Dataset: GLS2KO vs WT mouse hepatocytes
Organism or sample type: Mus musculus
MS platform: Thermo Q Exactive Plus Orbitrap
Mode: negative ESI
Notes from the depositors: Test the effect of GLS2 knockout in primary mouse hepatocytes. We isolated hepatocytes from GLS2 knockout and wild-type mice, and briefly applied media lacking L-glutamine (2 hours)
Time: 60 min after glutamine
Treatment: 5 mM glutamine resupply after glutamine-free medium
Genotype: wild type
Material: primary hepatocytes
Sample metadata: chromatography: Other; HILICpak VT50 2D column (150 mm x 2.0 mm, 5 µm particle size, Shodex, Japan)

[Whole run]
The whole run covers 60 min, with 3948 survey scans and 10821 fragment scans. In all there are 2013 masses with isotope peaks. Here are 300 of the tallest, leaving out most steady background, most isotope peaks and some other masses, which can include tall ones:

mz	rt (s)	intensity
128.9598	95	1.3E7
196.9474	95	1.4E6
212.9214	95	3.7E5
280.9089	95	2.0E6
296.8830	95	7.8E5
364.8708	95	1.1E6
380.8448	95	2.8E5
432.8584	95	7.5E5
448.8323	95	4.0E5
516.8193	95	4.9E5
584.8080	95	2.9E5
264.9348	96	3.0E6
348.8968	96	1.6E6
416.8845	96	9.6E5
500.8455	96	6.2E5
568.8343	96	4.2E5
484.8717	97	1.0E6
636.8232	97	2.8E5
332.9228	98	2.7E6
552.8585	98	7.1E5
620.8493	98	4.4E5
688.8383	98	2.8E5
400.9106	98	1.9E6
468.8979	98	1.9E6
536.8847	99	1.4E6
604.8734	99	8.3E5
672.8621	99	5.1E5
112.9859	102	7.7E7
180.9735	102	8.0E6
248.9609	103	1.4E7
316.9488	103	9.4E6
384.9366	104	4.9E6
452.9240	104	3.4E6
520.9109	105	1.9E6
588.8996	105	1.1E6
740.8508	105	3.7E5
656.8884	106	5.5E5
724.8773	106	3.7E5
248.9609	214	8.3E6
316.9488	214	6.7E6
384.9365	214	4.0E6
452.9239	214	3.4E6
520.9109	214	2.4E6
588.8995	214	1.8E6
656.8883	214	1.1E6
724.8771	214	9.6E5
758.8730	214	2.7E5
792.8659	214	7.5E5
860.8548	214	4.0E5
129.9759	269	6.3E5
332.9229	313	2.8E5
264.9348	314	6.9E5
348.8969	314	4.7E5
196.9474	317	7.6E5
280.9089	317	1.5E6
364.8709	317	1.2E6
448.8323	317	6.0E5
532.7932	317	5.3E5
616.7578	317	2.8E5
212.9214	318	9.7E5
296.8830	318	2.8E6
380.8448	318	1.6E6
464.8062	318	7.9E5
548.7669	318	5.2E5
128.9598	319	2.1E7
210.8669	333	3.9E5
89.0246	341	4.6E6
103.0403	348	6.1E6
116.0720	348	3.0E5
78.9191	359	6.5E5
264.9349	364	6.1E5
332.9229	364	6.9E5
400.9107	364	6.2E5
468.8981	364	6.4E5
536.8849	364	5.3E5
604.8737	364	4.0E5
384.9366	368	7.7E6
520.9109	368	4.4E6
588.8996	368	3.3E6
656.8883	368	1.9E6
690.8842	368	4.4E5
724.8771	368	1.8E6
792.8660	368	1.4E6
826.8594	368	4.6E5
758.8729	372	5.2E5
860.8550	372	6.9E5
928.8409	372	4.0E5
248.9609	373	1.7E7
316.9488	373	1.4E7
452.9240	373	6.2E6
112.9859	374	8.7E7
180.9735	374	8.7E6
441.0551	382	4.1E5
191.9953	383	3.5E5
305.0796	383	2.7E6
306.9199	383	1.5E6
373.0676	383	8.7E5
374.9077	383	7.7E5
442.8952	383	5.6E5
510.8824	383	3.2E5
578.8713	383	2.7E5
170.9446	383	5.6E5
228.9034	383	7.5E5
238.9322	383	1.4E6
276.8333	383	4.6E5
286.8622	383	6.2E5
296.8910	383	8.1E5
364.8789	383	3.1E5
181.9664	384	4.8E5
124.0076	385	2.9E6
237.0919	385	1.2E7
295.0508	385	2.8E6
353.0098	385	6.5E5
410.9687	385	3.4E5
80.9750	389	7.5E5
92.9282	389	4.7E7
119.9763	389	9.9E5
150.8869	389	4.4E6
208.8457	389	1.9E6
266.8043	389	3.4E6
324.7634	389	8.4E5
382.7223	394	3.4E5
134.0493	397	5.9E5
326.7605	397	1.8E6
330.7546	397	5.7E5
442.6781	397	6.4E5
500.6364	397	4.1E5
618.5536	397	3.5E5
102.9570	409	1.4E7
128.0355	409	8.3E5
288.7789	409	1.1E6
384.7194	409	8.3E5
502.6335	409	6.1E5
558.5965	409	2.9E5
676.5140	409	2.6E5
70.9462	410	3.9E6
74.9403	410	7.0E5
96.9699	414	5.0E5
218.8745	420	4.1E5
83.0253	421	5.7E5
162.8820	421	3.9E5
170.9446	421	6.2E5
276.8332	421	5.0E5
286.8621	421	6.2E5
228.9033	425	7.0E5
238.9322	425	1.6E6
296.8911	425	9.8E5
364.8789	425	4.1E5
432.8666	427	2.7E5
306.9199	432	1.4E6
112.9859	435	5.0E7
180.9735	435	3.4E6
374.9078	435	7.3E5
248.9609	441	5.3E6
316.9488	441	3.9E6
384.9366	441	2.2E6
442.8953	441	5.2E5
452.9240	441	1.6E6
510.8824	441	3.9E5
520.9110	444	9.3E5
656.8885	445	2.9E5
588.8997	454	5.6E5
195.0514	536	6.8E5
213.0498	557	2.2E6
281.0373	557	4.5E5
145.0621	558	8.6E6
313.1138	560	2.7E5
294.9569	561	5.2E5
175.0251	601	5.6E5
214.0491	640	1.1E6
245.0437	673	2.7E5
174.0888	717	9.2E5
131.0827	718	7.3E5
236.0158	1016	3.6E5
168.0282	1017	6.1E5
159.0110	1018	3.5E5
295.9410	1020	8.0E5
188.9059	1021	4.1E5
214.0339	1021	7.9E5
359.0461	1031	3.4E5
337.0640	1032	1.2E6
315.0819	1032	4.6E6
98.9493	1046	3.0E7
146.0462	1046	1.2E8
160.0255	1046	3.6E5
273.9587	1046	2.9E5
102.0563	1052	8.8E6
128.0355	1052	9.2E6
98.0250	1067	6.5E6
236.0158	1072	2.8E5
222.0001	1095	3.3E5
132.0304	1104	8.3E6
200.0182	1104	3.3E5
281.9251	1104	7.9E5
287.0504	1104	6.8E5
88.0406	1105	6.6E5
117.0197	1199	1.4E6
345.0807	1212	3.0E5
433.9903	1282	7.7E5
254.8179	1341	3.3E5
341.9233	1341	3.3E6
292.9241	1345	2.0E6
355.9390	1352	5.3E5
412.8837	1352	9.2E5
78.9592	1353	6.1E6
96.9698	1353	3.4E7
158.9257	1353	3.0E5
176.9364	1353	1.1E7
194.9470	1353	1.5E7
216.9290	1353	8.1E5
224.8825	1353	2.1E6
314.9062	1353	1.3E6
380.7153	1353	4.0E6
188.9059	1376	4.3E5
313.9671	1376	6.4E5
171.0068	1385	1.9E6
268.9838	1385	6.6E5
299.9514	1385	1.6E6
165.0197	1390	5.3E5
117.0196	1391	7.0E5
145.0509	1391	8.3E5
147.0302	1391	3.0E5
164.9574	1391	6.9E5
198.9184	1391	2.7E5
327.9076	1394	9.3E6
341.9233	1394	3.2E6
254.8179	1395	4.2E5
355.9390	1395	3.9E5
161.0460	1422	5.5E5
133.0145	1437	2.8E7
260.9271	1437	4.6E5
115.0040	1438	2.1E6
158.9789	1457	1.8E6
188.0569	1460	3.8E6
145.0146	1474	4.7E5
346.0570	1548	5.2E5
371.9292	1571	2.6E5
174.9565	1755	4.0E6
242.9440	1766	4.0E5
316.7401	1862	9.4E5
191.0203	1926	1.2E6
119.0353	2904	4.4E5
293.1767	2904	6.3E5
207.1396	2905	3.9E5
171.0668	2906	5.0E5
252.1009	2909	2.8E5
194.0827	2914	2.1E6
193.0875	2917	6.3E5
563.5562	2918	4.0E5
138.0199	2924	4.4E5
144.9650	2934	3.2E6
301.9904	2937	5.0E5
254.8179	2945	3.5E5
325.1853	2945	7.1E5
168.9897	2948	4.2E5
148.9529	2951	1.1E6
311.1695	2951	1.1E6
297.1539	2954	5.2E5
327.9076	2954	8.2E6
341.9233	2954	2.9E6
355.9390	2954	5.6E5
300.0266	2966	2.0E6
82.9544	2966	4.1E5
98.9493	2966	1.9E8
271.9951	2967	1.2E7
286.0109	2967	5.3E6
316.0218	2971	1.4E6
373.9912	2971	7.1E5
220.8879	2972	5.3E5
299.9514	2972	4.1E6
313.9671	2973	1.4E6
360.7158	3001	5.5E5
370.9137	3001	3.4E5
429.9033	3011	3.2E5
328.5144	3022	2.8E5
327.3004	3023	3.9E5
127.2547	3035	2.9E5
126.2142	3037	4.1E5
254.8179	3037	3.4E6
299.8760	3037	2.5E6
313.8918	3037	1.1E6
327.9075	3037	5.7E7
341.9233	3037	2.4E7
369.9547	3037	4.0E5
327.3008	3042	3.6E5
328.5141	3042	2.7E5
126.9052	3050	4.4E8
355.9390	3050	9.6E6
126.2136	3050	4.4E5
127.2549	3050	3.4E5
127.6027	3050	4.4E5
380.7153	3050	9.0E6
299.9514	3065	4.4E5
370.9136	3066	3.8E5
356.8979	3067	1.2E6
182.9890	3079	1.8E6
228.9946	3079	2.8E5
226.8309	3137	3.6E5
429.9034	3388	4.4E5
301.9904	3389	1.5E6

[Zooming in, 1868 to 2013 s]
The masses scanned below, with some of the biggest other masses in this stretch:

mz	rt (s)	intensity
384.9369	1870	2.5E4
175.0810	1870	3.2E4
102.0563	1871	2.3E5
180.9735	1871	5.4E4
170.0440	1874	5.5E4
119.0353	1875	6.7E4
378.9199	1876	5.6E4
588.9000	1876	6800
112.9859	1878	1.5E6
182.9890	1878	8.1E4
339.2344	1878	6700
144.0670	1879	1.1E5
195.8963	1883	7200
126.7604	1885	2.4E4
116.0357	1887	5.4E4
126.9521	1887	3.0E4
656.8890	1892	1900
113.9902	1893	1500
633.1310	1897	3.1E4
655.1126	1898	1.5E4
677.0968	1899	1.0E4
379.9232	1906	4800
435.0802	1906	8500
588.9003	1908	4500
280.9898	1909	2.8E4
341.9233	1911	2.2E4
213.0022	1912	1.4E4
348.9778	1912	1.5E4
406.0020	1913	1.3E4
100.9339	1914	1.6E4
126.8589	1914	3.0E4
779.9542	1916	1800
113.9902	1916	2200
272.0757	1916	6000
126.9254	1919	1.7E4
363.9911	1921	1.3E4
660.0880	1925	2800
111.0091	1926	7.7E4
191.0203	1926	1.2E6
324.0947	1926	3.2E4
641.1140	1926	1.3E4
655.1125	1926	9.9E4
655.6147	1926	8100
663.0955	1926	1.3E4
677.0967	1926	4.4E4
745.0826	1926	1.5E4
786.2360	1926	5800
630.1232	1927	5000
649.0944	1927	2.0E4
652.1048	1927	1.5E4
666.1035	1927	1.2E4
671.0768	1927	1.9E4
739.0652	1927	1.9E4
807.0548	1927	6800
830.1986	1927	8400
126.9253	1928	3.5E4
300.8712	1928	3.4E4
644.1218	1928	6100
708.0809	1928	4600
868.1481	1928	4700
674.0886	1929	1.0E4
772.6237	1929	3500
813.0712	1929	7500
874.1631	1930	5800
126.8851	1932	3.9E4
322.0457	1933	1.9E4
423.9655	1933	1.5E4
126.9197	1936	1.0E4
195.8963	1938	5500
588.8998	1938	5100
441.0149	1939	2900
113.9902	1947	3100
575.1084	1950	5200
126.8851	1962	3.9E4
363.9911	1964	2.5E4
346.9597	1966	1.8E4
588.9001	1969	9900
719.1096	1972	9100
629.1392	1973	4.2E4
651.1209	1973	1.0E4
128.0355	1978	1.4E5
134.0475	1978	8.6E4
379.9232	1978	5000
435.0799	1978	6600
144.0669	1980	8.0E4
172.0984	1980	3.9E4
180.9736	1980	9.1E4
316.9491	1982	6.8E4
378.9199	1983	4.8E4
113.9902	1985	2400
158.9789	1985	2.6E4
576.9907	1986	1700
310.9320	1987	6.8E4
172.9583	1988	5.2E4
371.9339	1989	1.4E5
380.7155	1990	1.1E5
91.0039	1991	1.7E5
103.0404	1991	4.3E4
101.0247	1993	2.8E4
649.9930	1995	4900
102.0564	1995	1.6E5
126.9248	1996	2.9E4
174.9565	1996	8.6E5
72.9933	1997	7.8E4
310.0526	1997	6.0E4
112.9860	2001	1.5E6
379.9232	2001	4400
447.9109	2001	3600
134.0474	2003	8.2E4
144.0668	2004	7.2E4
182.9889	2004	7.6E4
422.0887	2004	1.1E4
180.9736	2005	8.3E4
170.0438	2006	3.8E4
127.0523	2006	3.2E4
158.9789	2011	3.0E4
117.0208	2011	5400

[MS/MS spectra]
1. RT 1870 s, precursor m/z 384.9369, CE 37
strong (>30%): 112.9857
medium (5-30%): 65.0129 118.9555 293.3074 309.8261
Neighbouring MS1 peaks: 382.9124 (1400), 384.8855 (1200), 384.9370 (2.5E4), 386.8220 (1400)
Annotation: Likely inorganic or metal-containing ion.

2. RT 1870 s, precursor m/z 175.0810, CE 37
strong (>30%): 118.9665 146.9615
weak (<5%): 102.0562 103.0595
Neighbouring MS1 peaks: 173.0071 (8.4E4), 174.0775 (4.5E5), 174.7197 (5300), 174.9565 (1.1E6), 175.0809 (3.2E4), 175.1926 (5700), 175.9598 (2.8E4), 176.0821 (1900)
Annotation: Composition C7H12NO4-; not identified further. What was isolated is the M+1 isotope of that ion. The spectrum may be mixed.

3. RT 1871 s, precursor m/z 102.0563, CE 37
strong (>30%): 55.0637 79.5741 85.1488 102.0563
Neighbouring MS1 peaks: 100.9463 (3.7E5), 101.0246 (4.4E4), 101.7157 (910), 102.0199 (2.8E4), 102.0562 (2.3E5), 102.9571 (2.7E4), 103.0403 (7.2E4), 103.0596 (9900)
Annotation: Composition C4H8NO2-; not identified further. Possibly formed in the source. Much of the strong signal is not assigned to this ion.

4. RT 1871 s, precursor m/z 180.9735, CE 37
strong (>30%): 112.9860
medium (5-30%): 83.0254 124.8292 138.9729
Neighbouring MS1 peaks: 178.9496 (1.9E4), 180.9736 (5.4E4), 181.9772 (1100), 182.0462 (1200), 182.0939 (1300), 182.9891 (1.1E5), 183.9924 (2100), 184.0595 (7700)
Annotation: Likely inorganic or metal-containing ion.

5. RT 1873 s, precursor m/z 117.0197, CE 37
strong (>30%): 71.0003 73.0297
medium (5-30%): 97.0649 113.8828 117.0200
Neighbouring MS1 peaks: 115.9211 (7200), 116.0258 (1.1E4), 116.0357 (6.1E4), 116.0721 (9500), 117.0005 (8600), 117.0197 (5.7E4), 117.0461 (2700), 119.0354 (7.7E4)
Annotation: Ion C4H5O4-, likely [M-H]- of C4H6O4; structure open.
Chance of each structure for C4H6O4 [M-H]-: 0.36 Succinic acid, O=C(O)CCC(=O)O; 0.08 2-(2-hydroxyoxiran-2-yl)acetic acid, O=C(O)CC1(O)CO1; 0.56 something else
Assigned peaks: 117.0200: precursor; 73.0297: C3H5O2- loss of CO2

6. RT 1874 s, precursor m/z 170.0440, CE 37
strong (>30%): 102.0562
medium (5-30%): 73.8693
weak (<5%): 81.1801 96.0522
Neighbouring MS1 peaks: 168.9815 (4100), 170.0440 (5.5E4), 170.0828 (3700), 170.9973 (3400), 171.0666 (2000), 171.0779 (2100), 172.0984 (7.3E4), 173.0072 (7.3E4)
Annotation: Best ion formula, uncertain: C5H9NNaO4-. This ion alone may not settle the call.
Assigned peaks: 102.0562: C4H8NO2- loss of CHNaO2

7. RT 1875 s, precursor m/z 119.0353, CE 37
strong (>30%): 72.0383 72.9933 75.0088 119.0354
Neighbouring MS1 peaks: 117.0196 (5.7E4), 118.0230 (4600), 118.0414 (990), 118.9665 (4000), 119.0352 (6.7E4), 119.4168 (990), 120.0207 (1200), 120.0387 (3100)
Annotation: Composition C4H7O4-; not identified further.
Assigned peaks: 119.0354: precursor; 75.0088: C2H3O3- loss of C2H4O; 72.9933: C2HO3- loss of C2H6O

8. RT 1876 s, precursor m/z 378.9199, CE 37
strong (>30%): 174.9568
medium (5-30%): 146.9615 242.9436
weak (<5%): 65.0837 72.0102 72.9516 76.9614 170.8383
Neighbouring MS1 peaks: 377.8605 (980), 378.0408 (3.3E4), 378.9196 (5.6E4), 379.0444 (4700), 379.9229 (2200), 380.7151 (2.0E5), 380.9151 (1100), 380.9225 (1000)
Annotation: Likely inorganic or metal-containing ion.

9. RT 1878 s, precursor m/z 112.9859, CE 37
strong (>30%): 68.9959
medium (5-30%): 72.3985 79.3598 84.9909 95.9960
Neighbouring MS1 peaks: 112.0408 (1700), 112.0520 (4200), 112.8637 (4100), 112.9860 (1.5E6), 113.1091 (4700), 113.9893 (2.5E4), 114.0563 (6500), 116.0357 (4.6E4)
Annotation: Ion C2F3O2-, likely [M-H]- of C2HF3O2; structure open. Class: Carboxylic acids and derivatives. This scan alone may not settle the call.
Chance of each structure for C2HF3O2 [M-H]-: 0.44 Trifluoroacetic acid, O=C(O)C(F)(F)F; 0.15 2,2-difluoro-2-hydroxyacetyl fluoride, O=C(F)C(O)(F)F; 0.41 something else
Assigned peaks: 84.9909: CF3O- loss of CO; 68.9959: CF3- loss of CO2

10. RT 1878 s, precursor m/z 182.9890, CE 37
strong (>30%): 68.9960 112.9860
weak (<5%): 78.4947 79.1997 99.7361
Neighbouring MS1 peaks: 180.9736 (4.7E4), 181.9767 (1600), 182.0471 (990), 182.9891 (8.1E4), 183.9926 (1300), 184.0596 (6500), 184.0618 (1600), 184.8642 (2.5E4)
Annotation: Composition C3HF6O2-; not identified further. Class: Organooxygen compounds.
Assigned peaks: 112.9860: C2F3O2- loss of CHF3; 68.9960: CF3-

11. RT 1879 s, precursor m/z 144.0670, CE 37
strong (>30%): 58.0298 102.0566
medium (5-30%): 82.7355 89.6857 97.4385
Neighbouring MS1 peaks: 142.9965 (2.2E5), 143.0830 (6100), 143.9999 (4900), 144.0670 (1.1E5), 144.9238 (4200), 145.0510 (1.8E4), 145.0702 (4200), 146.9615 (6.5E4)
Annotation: Tentatively 4-acetamidobutanoate, CC(=O)NCCCC(=O)O (C6H11NO3, [M-H]-). Class: Carboxylic acids and derivatives.
Chance of each structure for C6H11NO3 [M-H]-: 0.69 4-acetamidobutanoate, CC(=O)NCCCC(=O)O; 0.03 2-acetamidobutanoic acid, CCC(NC(C)=O)C(=O)O; 0.03 3-acetamidobutanoic acid, CC(=O)NC(C)CC(=O)O; 0.25 something else
Assigned peaks: 102.0566: C4H8NO2- loss of C2H2O; 58.0298: C2H4NO- loss of C4H6O2

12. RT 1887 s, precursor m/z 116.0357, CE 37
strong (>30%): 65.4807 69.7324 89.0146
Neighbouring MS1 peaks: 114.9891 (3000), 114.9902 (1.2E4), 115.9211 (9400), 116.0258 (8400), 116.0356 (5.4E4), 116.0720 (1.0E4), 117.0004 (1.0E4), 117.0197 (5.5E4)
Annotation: Composition C4H6NO3-; not identified further. This scan alone may not settle the call. Much of the strong signal is not assigned to this ion.

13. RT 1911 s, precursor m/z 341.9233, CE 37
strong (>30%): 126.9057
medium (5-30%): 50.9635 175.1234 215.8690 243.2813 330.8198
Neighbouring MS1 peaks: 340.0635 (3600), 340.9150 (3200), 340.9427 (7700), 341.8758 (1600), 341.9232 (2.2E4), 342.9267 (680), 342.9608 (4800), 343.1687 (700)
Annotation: Likely inorganic or metal-containing ion.

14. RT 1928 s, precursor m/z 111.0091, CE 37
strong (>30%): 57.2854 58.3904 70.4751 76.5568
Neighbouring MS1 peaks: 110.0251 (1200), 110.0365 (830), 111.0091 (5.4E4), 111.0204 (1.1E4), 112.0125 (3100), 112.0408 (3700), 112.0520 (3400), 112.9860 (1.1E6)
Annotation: Composition C5H3O3-; not identified further. This scan alone may not settle the call. Much of the strong signal is not assigned to this ion.

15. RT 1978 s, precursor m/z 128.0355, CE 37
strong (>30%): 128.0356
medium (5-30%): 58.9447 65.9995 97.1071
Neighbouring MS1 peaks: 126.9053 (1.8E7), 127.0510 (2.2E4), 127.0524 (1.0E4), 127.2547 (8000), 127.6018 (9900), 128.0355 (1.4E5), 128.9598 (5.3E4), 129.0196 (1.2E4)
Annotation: Composition C5H6NO3-; not identified further.

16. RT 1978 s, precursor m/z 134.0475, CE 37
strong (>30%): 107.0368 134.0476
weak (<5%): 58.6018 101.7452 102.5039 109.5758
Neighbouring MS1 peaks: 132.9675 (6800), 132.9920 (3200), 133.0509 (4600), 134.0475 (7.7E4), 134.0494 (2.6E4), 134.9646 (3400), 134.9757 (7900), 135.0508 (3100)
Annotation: Tentatively Adenine, Nc1nc[nH]c2ncnc1-2 (C5H5N5, [M-H]-). This scan alone may not settle the call.
Chance of each structure for C5H5N5 [M-H]-: 0.62 Adenine, Nc1nc[nH]c2ncnc1-2; 0.05 1H-Pyrazolo[3,4-d]pyrimidin-4-amine, Nc1ncnc2[nH]ncc12; 0.03 1,6-dihydroimidazo[4,5-e][1,2,4]triazepine, C1=NNC=Nc2nc[nH]c21; 0.30 something else
Assigned peaks: 134.0476: precursor; 107.0368: C4H3N4- loss of HCN

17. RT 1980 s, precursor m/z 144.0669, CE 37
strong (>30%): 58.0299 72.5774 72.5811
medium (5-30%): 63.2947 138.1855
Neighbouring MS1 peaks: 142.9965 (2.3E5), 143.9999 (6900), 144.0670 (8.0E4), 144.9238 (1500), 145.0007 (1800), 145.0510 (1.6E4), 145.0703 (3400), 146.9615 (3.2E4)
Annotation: Composition C6H10NO3-; not identified further. This scan alone may not settle the call. Much of the strong signal is not assigned to this ion.

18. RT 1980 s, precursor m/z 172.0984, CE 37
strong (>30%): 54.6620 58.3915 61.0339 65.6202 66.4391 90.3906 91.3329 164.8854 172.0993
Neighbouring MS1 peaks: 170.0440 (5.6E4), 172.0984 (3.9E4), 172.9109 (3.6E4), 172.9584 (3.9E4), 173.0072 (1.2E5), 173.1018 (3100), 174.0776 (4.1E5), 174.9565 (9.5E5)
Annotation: Composition C8H14NO3-; not identified further. This scan alone may not settle the call. Much of the strong signal is not assigned to this ion.

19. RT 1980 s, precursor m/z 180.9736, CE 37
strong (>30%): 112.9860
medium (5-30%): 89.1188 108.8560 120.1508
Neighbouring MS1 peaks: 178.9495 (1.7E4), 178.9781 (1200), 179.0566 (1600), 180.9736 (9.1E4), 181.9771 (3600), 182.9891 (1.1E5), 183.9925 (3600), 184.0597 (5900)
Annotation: Tentatively Trifluoroacetic acid, O=C(O)C(F)(F)F (C2HF3O2, [M-H+HCOONa]-). This ion alone may not settle the call.
Assigned peaks: 112.9860: C2F3O2- loss of CHNaO2

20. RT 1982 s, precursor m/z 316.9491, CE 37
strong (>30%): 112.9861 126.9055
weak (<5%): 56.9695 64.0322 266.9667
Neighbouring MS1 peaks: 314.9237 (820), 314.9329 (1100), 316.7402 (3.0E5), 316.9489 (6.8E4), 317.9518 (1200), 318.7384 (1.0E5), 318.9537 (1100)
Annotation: Likely inorganic or metal-containing ion. The spectrum may be mixed.

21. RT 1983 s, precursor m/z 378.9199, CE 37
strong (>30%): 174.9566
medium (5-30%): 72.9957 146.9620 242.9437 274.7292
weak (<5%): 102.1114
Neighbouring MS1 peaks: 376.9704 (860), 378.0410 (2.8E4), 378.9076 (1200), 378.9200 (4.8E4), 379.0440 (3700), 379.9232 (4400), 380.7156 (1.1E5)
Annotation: Likely inorganic or metal-containing ion.

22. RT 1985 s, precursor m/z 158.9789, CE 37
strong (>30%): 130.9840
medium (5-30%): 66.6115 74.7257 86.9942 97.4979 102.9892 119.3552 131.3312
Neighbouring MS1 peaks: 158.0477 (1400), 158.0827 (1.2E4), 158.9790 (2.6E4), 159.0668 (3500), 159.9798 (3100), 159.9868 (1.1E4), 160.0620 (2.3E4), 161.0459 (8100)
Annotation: Reads as magnesium adduct ion (MgC3H3O6-).

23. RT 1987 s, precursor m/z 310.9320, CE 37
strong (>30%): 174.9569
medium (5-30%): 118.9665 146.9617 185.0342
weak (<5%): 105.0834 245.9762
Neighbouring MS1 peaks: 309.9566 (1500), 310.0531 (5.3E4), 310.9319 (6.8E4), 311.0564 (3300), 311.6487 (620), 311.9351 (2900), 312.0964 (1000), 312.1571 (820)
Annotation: Likely inorganic or metal-containing ion.

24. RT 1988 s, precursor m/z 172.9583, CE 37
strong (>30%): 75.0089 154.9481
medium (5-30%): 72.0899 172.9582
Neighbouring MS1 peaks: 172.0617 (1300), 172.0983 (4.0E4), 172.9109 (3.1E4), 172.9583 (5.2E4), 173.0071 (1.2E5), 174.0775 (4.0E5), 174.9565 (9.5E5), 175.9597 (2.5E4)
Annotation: Precursor loses H2O to 154.9481. The spectrum may be mixed.

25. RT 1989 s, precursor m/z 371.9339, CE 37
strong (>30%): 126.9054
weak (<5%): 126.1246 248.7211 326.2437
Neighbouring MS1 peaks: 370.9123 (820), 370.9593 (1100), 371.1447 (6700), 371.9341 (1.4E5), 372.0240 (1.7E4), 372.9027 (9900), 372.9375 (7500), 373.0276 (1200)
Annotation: Likely inorganic or metal-containing ion.

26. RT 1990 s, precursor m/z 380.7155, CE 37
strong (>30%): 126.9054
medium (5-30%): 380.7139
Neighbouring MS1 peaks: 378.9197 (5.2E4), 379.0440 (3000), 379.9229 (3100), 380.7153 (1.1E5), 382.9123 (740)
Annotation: Likely inorganic or metal-containing ion.

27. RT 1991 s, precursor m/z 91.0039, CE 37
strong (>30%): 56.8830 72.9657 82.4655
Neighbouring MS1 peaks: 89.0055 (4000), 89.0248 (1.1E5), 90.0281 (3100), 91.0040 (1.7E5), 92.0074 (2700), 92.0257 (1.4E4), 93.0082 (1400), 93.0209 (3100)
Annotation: Best ion formula, uncertain: C2H3O4-. This ion alone may not settle the call. Much of the strong signal is not assigned to this ion.

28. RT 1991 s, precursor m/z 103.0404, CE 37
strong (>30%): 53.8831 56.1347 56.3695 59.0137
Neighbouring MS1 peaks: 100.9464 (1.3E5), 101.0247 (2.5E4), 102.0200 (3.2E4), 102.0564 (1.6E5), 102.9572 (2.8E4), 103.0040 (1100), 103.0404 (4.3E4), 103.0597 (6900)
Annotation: Composition C4H7O3-; not identified further. This scan alone may not settle the call. Much of the strong signal is not assigned to this ion.

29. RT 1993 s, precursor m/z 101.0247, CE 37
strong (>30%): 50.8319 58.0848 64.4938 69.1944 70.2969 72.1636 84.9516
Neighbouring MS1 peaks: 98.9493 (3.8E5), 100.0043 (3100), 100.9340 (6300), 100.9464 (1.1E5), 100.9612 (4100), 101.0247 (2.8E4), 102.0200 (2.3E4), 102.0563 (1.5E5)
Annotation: Best ion formula, uncertain: C4H5O3-. This scan alone may not settle the call. The spectrum may be mixed.

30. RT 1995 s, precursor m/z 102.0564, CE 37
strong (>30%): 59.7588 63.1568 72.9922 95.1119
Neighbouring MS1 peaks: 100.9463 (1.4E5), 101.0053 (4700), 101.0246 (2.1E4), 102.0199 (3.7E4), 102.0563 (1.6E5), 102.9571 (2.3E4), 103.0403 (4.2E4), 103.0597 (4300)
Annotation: Composition C4H8NO2-; not identified further. Possibly formed in the source. Much of the strong signal is not assigned to this ion.

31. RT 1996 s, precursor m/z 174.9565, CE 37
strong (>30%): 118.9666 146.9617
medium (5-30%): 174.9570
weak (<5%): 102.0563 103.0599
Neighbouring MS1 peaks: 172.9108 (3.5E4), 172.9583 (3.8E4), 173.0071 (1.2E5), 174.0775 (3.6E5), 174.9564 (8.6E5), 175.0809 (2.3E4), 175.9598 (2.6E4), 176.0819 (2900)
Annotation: Likely inorganic or metal-containing ion.

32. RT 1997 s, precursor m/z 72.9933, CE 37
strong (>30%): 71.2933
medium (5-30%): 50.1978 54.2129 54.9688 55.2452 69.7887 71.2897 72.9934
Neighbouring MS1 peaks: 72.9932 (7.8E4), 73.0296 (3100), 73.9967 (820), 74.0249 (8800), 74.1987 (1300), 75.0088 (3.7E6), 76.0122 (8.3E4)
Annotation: Composition C2HO3-; not identified further. This scan alone may not settle the call. Much of the strong signal is not assigned to this ion.

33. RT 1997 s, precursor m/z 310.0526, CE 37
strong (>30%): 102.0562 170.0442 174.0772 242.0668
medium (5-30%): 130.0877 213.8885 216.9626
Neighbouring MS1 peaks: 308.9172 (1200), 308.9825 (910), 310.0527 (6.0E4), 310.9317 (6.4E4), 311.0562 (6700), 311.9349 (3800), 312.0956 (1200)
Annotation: Ranked ion formulas (unconfirmed): C8H12N3O10-, score 0.44.

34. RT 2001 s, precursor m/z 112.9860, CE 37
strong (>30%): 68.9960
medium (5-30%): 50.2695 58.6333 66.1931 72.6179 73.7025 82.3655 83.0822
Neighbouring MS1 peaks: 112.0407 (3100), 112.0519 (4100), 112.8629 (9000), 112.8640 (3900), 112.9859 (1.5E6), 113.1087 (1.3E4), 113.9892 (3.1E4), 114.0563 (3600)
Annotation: Ion C2F3O2-, likely [M-H]- of C2HF3O2; structure open. This scan alone may not settle the call.
Chance of each structure for C2HF3O2 [M-H]-: 0.37 Trifluoroacetic acid, O=C(O)C(F)(F)F; 0.22 2,2-difluoro-2-hydroxyacetyl fluoride, O=C(F)C(O)(F)F; 0.41 something else
Assigned peaks: 68.9960: CF3- loss of CO2

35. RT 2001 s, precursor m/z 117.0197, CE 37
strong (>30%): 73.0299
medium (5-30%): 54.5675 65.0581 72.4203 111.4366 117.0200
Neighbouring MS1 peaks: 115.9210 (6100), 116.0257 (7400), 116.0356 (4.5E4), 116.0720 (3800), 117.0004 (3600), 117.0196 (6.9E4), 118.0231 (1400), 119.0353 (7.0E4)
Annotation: Ion C4H5O4-, likely [M-H]- of C4H6O4; structure open. This scan alone may not settle the call.
Chance of each structure for C4H6O4 [M-H]-: 0.27 Succinic acid, O=C(O)CCC(=O)O; 0.03 Methylmalonic acid, CC(C(=O)O)C(=O)O; 0.70 something else
Assigned peaks: 117.0200: precursor; 73.0299: C3H5O2- loss of CO2

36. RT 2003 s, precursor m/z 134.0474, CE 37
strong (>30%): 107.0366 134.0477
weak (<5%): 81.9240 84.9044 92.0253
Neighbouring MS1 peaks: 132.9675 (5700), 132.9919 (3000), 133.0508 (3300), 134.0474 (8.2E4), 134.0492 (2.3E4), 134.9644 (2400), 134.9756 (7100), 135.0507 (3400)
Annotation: Likely Adenine, Nc1nc[nH]c2ncnc1-2 (C5H5N5, [M-H]-).
Chance of each structure for C5H5N5 [M-H]-: 0.72 Adenine, Nc1nc[nH]c2ncnc1-2; 0.04 1H-Pyrazolo[3,4-d]pyrimidin-4-amine, Nc1ncnc2[nH]ncc12; 0.24 something else
Assigned peaks: 134.0477: precursor; 107.0366: C4H3N4- loss of HCN; 92.0253: C4H2N3- loss of CH2N2

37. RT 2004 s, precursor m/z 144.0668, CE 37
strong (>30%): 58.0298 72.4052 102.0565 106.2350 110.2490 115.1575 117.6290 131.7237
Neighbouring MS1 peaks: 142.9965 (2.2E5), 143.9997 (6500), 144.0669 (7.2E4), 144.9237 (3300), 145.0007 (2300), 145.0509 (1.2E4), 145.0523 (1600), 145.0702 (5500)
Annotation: Ion C6H10NO3-, likely [M-H]- of C6H11NO3; structure open. Much of the strong signal is not assigned to this ion.

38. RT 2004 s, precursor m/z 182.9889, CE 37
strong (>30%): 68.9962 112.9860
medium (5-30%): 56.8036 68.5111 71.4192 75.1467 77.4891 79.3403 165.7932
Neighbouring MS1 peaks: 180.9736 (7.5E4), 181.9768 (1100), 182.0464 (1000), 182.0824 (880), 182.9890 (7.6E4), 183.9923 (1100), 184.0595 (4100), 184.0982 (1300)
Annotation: Composition C3HF6O2-; not identified further.
Assigned peaks: 112.9860: C2F3O2- loss of CHF3; 68.9962: CF3-

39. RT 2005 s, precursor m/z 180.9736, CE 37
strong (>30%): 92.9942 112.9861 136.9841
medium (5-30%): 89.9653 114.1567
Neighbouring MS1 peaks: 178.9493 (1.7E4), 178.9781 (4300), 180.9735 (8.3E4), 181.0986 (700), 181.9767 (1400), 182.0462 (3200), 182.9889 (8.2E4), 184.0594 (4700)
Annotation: Likely inorganic or metal-containing ion.

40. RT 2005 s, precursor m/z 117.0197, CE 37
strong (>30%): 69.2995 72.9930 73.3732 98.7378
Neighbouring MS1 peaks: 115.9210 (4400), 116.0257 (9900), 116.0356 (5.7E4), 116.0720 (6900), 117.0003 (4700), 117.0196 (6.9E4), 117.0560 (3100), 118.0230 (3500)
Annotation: Composition C4H5O4-; not identified further. This scan alone may not settle the call. Much of the strong signal is not assigned to this ion.

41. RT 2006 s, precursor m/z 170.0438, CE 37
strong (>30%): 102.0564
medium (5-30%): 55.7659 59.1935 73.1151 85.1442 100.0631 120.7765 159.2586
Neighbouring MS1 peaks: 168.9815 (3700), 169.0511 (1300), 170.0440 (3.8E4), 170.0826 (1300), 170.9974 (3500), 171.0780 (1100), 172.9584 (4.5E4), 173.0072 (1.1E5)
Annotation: Best ion formula, uncertain: C5H9NNaO4-. This ion alone may not settle the call.
Assigned peaks: 102.0564: C4H8NO2- loss of CHNaO2

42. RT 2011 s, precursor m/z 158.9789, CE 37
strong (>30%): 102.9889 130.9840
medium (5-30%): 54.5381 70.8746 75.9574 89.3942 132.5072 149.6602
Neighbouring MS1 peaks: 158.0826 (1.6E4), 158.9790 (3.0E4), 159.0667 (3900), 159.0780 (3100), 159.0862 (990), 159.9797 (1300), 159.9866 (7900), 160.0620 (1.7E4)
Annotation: Reads as magnesium adduct ion (MgC3H3O6-). This scan alone may not settle the call.

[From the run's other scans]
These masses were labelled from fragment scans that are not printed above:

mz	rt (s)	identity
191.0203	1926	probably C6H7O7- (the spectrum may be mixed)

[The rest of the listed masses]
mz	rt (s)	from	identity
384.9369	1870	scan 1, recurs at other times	probably an inorganic or metal-containing ion (perhaps background, or a peak's tail)
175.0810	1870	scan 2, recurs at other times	perhaps an isotope peak of C7H12NO4- (perhaps background, or a peak's tail)
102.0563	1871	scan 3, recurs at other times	probably C4H8NO2- (the spectrum may be mixed) (perhaps background, or a peak's tail)
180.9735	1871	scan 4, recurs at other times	probably an inorganic or metal-containing ion (perhaps background, or a peak's tail)
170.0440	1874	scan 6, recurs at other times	tentatively C5H9NNaO4- (perhaps background, or a peak's tail)
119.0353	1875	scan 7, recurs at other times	C4H7O4- (perhaps background, or a peak's tail)
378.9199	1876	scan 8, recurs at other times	probably an inorganic or metal-containing ion (perhaps background, or a peak's tail)
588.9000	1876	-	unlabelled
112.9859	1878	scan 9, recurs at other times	probably C2HF3O2 [M-H]- (perhaps background, or a peak's tail)
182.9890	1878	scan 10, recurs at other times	C3HF6O2- (perhaps background, or a peak's tail)
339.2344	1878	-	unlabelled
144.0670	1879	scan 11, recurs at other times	tentatively 4-acetamidobutanoate, C6H11NO3 [M-H]- (perhaps background, or a peak's tail)
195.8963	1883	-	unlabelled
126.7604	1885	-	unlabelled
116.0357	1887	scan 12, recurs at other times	probably C4H6NO3- (the spectrum may be mixed) (perhaps background, or a peak's tail)
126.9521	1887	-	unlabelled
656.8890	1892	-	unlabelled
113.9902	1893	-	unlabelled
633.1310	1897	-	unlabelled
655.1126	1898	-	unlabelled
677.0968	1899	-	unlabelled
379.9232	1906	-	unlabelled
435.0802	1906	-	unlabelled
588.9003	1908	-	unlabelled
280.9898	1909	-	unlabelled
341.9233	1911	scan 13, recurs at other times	probably an inorganic or metal-containing ion (perhaps background, or a peak's tail)
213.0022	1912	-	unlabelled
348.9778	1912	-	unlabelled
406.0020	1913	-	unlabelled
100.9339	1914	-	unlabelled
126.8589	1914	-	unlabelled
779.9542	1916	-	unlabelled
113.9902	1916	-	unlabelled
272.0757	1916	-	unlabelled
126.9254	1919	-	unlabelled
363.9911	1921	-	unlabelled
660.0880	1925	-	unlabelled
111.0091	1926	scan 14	probably C5H3O3- (the spectrum may be mixed)
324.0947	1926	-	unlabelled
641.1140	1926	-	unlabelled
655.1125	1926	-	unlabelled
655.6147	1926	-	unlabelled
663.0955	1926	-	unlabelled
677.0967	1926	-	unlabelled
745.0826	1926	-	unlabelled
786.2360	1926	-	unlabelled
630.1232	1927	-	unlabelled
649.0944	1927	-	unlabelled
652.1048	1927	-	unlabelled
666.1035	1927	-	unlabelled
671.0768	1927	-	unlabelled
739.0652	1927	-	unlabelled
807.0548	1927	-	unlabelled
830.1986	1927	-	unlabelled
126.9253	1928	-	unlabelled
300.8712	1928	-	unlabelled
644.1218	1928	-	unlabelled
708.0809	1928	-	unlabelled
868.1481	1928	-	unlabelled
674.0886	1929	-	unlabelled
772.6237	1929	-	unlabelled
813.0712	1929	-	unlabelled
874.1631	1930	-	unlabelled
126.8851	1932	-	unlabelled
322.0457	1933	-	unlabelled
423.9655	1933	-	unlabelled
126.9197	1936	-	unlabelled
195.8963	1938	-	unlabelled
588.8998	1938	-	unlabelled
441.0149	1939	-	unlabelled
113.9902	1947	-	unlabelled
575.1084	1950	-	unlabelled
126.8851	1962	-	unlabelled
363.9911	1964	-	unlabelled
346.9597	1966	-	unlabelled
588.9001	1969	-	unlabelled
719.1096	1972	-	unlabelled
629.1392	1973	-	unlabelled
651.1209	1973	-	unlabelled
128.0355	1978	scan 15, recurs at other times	probably C5H6NO3- (perhaps background, or a peak's tail)
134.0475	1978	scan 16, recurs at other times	tentatively Adenine, C5H5N5 [M-H]- (perhaps background, or a peak's tail)
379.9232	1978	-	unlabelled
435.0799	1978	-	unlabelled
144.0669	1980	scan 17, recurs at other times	probably C6H10NO3- (the spectrum may be mixed) (perhaps background, or a peak's tail)
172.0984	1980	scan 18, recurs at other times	probably C8H14NO3- (the spectrum may be mixed) (perhaps background, or a peak's tail)
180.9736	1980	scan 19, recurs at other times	tentatively Trifluoroacetic acid, C2HF3O2 [M-H+HCOONa]-, usually a lab contaminant (perhaps background, or a peak's tail)
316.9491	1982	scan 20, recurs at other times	probably an inorganic or metal-containing ion (perhaps background, or a peak's tail)
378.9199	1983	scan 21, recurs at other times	probably an inorganic or metal-containing ion (perhaps background, or a peak's tail)
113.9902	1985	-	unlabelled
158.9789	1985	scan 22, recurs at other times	probably a magnesium adduct ion (perhaps background, or a peak's tail)
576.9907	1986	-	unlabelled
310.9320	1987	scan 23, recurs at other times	probably an inorganic or metal-containing ion (perhaps background, or a peak's tail)
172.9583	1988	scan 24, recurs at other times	unlabelled (perhaps background, or a peak's tail)
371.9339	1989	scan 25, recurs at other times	probably an inorganic or metal-containing ion (perhaps background, or a peak's tail)
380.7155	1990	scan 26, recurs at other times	probably an inorganic or metal-containing ion (perhaps background, or a peak's tail)
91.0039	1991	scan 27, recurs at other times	tentatively C2H3O4- (the spectrum may be mixed) (perhaps background, or a peak's tail)
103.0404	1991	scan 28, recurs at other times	probably C4H7O3- (the spectrum may be mixed) (perhaps background, or a peak's tail)
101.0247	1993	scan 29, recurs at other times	tentatively C4H5O3- (the spectrum may be mixed) (perhaps background, or a peak's tail)
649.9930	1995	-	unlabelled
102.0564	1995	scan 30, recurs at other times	probably C4H8NO2- (the spectrum may be mixed) (perhaps background, or a peak's tail)
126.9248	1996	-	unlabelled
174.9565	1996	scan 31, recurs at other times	probably an inorganic or metal-containing ion (perhaps background, or a peak's tail)
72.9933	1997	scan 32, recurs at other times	probably C2HO3- (the spectrum may be mixed) (perhaps background, or a peak's tail)
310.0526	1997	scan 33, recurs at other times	unlabelled (perhaps background, or a peak's tail)
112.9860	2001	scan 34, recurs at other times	probably C2HF3O2 [M-H]- (perhaps background, or a peak's tail)
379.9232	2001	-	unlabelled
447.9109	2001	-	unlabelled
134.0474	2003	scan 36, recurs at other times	likely Adenine, C5H5N5 [M-H]- (perhaps background, or a peak's tail)
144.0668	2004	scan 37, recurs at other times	probably C6H11NO3 [M-H]- (the spectrum may be mixed) (perhaps background, or a peak's tail)
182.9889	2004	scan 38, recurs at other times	C3HF6O2- (perhaps background, or a peak's tail)
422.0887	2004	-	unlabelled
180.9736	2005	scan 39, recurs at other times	probably an inorganic or metal-containing ion (perhaps background, or a peak's tail)
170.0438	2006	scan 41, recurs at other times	tentatively C5H9NNaO4- (perhaps background, or a peak's tail)
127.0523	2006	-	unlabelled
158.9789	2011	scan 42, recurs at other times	probably a magnesium adduct ion (perhaps background, or a peak's tail)
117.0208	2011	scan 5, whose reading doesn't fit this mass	unlabelled